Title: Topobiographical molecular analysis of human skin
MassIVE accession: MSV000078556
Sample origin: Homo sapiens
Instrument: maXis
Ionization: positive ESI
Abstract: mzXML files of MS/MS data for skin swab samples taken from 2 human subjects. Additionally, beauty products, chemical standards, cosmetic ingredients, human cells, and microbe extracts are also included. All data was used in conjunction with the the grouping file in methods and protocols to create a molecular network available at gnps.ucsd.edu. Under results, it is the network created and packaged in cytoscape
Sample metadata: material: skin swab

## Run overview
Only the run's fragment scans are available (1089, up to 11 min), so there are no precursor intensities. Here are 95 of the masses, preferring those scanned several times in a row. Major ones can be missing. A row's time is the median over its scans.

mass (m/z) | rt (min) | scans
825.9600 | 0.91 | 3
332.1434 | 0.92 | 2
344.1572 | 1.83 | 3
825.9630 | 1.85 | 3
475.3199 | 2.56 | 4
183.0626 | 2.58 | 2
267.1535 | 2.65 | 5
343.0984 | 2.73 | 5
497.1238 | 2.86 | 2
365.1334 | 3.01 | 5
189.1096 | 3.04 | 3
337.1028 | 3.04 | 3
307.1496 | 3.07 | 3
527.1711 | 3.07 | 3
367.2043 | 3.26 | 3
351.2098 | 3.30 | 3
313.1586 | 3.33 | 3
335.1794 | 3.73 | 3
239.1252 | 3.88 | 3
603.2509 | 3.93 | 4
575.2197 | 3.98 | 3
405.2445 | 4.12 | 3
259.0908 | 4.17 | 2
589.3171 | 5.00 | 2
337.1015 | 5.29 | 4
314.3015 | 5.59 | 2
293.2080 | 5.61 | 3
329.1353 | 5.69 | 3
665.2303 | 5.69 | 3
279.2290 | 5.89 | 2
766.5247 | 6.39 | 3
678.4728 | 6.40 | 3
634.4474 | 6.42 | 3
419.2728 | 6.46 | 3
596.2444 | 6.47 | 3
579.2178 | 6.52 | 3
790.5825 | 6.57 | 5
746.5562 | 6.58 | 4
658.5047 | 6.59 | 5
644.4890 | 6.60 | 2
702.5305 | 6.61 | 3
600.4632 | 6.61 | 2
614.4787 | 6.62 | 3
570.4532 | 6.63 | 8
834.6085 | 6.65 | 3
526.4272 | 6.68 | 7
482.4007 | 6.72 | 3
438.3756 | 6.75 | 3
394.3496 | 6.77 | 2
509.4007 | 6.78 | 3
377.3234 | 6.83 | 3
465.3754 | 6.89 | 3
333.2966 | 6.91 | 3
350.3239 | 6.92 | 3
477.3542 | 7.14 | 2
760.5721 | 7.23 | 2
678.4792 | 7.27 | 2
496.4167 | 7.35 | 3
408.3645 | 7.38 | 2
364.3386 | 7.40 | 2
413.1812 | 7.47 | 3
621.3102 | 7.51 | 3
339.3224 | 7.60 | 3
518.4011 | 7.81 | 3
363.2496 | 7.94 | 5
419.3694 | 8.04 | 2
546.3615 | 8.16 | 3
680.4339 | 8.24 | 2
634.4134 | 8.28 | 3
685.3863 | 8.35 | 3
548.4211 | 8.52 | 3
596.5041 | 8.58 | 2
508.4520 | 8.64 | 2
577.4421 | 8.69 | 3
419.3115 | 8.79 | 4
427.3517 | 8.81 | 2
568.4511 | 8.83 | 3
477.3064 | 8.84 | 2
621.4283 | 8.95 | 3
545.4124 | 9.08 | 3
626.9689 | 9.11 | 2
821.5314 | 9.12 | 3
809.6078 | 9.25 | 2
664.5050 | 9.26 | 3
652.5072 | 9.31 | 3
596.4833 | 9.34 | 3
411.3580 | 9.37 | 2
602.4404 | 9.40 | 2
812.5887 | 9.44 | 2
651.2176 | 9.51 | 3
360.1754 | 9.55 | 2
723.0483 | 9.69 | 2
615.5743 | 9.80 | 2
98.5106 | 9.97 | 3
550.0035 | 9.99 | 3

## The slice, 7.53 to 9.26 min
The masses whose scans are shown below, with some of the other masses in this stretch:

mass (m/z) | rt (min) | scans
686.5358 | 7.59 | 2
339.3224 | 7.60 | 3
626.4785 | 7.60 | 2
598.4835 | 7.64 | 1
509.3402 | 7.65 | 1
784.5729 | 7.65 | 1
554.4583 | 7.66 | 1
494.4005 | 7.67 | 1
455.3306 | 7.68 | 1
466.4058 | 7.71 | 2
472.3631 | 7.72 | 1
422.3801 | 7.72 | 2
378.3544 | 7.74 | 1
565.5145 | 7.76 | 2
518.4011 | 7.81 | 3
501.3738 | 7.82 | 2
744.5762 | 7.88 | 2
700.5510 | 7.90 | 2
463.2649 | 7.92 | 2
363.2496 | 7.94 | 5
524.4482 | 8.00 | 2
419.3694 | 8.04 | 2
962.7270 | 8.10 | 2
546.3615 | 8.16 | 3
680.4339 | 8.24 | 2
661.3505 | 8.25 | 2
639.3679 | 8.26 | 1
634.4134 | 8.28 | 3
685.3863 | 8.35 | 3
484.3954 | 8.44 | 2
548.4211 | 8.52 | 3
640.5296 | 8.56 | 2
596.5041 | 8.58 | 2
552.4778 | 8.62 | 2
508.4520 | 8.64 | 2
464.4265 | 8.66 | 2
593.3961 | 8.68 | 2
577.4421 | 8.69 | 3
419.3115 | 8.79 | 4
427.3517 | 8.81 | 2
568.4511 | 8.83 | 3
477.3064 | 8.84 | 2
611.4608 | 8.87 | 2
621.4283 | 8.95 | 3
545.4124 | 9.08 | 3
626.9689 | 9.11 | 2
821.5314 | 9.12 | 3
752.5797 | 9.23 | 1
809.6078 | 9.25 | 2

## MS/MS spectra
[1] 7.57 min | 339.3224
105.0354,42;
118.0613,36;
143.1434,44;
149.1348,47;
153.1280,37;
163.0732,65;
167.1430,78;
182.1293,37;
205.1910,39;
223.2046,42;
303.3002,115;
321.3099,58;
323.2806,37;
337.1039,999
Tentative composition C22H43O2+. This scan alone may not settle the call. Some main peaks are unassigned, so the spectrum may be mixed.

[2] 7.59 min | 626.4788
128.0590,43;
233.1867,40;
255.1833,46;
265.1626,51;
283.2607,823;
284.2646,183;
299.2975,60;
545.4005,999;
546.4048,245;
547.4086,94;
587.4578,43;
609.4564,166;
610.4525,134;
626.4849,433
[M+NH4]+ of C32H64O10; a weak lead is CCCCCCCCCCCCCCCC(=O)OCCOCCOCCOCCOCCOCCOCCOCCO or something close to it. This scan alone may not settle the call.
Annotated peaks: 626.4849: precursor | 610.4525: C31H64NO10+ (loss of CH4) | 609.4564: C32H65O10+ (loss of NH3) | 545.4005: C30H57O8+ | 283.2607: C18H35O2+ | 265.1626: C12H25O6+ | 233.1867: C16H25O+

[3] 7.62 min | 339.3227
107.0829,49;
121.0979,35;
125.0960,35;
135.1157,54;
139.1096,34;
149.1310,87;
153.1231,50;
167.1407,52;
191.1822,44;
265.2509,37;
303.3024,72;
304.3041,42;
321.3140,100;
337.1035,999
Tentative composition C22H43O2+. This scan alone may not settle the call. Some main peaks are unassigned, so the spectrum may be mixed.

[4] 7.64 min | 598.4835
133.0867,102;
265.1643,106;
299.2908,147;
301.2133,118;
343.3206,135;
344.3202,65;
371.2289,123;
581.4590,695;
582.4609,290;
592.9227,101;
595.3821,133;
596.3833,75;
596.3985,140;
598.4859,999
Tentative composition C31H68NO9+. This scan alone may not settle the call.
Annotated peaks: 598.4859: precursor | 581.4590: C31H65O9+ (loss of NH3) | 371.2289: C16H35O9+ | 301.2133: C20H29O2+ | 299.2908: C19H39O2+ | 265.1643: C12H25O6+

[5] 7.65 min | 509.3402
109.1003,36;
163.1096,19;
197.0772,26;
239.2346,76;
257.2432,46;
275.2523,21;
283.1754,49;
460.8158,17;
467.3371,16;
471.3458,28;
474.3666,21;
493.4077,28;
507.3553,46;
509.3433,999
Tentative composition C27H50NaO7+.
Annotated peaks: 509.3433: precursor | 283.1754: C12H27O7+ | 257.2432: C16H33O2+ | 239.2346: C16H31O+ | 197.0772: C8H14NaO4+ | 109.1003: C8H13+

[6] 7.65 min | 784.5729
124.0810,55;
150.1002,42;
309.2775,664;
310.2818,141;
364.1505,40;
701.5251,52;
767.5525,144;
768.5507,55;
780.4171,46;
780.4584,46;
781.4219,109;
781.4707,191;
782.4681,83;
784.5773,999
Likely formula C40H78O13 ([M+NH4]+, ion C40H82NO13+). This scan alone may not settle the call.
Annotated peaks: 784.5773: precursor | 768.5507: C39H78NO13+ (loss of CH4) | 767.5525: C40H79O13+ (loss of NH3) | 309.2775: C20H37O2+
Possible structures for C40H78O13 [M+NH4]+ (probability): 0.15 CCCCCCCCC=CCCCCCCCC(=O)OCCOCCOCCOCCOCCOCCOCCOCCOCCOCCOCCO (in silico) | 0.85 other

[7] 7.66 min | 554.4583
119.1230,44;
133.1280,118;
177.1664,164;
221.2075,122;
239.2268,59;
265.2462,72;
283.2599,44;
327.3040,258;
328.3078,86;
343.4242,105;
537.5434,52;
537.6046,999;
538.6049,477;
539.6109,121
Composition C29H64NO8+; not identified further. This scan alone may not settle the call. Some main peaks are unassigned, so the spectrum may be mixed.

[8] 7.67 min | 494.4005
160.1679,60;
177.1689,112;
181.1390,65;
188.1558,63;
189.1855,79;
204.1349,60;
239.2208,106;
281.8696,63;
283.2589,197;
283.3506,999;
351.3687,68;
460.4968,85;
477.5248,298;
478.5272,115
Composition C26H56NO7+; not identified further. This scan alone may not settle the call.

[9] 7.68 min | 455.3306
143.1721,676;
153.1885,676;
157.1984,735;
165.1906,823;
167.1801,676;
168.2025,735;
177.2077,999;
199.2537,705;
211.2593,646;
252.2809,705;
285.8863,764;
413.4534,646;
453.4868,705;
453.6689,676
Composition C24H48NaO6+; not identified further. Another ion of the same compound would help confirm this. Some main peaks are unassigned, so the spectrum may be mixed.

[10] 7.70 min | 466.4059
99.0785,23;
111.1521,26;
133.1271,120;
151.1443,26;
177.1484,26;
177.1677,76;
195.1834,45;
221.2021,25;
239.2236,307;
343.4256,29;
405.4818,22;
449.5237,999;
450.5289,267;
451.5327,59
Tentative composition C25H56NO6+. This scan alone may not settle the call. Some main peaks are unassigned, so the spectrum may be mixed.

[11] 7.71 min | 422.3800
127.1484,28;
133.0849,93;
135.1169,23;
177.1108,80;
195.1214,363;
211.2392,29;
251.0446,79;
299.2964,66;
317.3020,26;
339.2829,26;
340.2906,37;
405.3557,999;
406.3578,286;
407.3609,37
Tentative composition C23H52NO5+. This scan alone may not settle the call.
Annotated peaks: 405.3557: C23H49O5+ (loss of NH3) | 195.1214: C8H19O5+
Possible structures for C23H48O5 [M+NH4]+ (probability): 0.24 2-[2-[2-(2-pentadecoxyethoxy)ethoxy]ethoxy]ethanol, CCCCCCCCCCCCCCCOCCOCCOCCOCCO | 0.76 other

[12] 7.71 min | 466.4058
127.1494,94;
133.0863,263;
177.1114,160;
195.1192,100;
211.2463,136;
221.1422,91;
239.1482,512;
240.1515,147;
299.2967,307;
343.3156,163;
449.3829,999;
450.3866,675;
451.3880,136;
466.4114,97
Likely formula C25H52O6 ([M+NH4]+, ion C25H56NO6+).
Annotated peaks: 466.4114: precursor | 449.3829: C25H53O6+ (loss of NH3) | 239.1482: C10H23O6+
Possible structures for C25H52O6 [M+NH4]+ (probability): 0.48 CCCCCCCCCCCCCCCOCCOCCOCCOCCOCCO | 0.04 CC(C)CCCC(C)CCCC(C)CCOCCOCCOCCOCCOCCO | 0.48 other

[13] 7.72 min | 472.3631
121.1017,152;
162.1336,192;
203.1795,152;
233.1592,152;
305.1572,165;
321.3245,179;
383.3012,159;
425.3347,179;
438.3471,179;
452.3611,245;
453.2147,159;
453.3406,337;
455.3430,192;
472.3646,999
Tentative composition C24H51NNaO6+. Another ion of the same compound would help confirm this.

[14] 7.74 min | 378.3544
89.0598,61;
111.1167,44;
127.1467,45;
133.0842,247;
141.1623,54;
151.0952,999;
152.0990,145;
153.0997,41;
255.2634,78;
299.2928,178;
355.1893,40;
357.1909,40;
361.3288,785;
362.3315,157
[M+NH4]+ of C21H44O4; a weak lead is 2-[2-(2-pentadecoxyethoxy)ethoxy]ethanol, CCCCCCCCCCCCCCCOCCOCCOCCO or something close to it. Class: Organooxygen compounds.
Annotated peaks: 361.3288: C21H45O4+ (loss of NH3) | 299.2928: C19H39O2+ | 151.0952: C6H15O4+ | 141.1623: C10H21+ | 127.1467: C9H19+ | 111.1167: C8H15+

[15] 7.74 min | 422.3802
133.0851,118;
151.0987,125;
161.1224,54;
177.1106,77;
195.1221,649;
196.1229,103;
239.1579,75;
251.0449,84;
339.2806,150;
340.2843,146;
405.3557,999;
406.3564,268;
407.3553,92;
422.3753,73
Tentative composition C23H52NO5+. This scan alone may not settle the call.
Annotated peaks: 405.3557: C23H49O5+ (loss of NH3) | 195.1221: C8H19O5+
Possible structures for C23H48O5 [M+NH4]+ (probability): 0.27 2-[2-[2-(2-pentadecoxyethoxy)ethoxy]ethoxy]ethanol, CCCCCCCCCCCCCCCOCCOCCOCCOCCO | 0.73 other

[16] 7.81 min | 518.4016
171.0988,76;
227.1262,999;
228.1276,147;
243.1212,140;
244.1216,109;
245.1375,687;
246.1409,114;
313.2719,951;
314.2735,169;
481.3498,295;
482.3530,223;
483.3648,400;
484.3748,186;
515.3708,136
Tentative composition C28H56NO7+.
Annotated peaks: 483.3648: C28H51O6+ (loss of H2O + NH3) | 313.2719: C19H37O3+ | 245.1375: C12H21O5+ | 243.1212: C12H19O5+ | 227.1262: C12H19O4+ | 171.0988: C9H15O3+

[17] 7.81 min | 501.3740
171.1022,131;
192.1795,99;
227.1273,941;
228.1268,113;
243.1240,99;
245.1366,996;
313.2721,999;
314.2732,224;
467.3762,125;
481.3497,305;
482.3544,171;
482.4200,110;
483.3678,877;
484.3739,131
Tentative composition C28H53O7+.
Annotated peaks: 483.3678: C28H51O6+ (loss of H2O) | 313.2721: C19H37O3+ (loss of C9H16O4) | 245.1366: C12H21O5+ | 243.1240: C12H19O5+ | 227.1273: C12H19O4+ | 171.1022: C9H15O3+

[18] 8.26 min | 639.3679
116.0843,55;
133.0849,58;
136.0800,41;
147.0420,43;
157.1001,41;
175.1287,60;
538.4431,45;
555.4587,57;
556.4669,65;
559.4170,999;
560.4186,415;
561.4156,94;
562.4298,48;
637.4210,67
Tentative composition C29H60NaO11S+. Another ion of the same compound would help confirm this.
Annotated peaks: 559.4170: C29H60NaO8+ (loss of SO3) | 157.1001: C12H13+ | 133.0849: C6H13O3+

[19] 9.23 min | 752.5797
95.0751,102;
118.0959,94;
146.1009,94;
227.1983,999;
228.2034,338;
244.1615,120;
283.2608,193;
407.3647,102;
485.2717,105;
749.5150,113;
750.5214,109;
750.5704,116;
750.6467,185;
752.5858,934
[M+NH4]+ of C40H78O11; a weak lead is CCCCCCCCCCCC(=O)OCCOCCOCCOCCOCCOCCOCCOCCOC(=O)CCCCCCCCCCC or something close to it. This scan alone may not settle the call.
Annotated peaks: 752.5858: precursor | 407.3647: C30H47+ | 283.2608: C18H35O2+ | 227.1983: C14H27O2+

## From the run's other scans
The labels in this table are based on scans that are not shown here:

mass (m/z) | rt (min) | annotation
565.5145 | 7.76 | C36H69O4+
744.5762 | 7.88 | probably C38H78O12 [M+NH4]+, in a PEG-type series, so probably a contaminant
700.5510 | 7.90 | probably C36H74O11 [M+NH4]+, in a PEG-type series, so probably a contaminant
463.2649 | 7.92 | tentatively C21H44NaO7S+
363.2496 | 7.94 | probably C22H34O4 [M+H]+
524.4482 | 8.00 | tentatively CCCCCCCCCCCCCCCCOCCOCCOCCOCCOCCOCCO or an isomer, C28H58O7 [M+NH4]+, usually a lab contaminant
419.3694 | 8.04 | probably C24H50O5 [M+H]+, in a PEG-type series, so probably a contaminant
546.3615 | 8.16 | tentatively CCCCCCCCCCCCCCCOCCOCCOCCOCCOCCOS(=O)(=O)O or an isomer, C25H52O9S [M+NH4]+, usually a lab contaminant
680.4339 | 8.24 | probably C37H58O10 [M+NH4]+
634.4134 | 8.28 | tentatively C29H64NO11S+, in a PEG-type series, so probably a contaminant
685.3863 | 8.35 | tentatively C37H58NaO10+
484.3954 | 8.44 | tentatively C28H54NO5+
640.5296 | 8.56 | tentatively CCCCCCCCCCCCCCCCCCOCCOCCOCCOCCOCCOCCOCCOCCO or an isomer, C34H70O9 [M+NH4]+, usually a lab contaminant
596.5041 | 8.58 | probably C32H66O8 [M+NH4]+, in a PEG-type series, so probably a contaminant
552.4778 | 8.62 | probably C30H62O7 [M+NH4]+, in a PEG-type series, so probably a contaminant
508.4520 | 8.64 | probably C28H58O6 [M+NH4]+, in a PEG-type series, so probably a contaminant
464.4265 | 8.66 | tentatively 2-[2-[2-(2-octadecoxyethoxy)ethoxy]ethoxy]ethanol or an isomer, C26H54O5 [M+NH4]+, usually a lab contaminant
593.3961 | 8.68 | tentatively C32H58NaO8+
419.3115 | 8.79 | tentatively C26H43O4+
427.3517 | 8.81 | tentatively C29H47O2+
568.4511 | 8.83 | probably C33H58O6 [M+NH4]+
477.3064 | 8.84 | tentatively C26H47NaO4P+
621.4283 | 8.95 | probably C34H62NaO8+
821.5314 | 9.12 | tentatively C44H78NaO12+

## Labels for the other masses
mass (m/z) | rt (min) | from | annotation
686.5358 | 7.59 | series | likely an ethoxylated polymer, in a series 44.026 Da apart in neutral mass
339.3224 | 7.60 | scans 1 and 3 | tentatively C22H43O2+ (the spectrum may be mixed)
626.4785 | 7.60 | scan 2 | tentatively CCCCCCCCCCCCCCCC(=O)OCCOCCOCCOCCOCCOCCOCCOCCO or an isomer, C32H64O10 [M+NH4]+, usually a lab contaminant
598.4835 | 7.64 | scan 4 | tentatively C31H68NO9+, in a PEG-type series, so probably a contaminant
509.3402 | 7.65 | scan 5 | tentatively C27H50NaO7+
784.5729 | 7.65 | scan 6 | probably C40H78O13 [M+NH4]+
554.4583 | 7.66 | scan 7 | probably C29H64NO8+ (the spectrum may be mixed), in a PEG-type series, so probably a contaminant
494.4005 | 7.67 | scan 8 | probably C26H56NO7+
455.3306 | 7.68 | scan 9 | probably C24H48NaO6+ (the spectrum may be mixed)
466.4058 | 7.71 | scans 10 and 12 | probably C25H52O6 [M+NH4]+
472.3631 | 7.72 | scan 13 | tentatively C24H51NNaO6+
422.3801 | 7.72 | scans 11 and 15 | tentatively C23H52NO5+
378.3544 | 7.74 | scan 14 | tentatively 2-[2-(2-pentadecoxyethoxy)ethoxy]ethanol or an isomer, C21H44O4 [M+NH4]+, usually a lab contaminant
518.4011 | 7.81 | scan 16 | tentatively C28H56NO7+
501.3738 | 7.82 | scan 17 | tentatively C28H53O7+
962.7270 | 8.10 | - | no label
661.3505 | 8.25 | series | likely an ethoxylated polymer, in a series 44.026 Da apart in neutral mass
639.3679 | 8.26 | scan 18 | tentatively C29H60NaO11S+
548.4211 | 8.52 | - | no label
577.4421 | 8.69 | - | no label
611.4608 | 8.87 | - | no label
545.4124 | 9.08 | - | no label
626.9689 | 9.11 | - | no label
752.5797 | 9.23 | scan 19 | tentatively CCCCCCCCCCCC(=O)OCCOCCOCCOCCOCCOCCOCCOCCOC(=O)CCCCCCCCCCC or an isomer, C40H78O11 [M+NH4]+, usually a lab contaminant
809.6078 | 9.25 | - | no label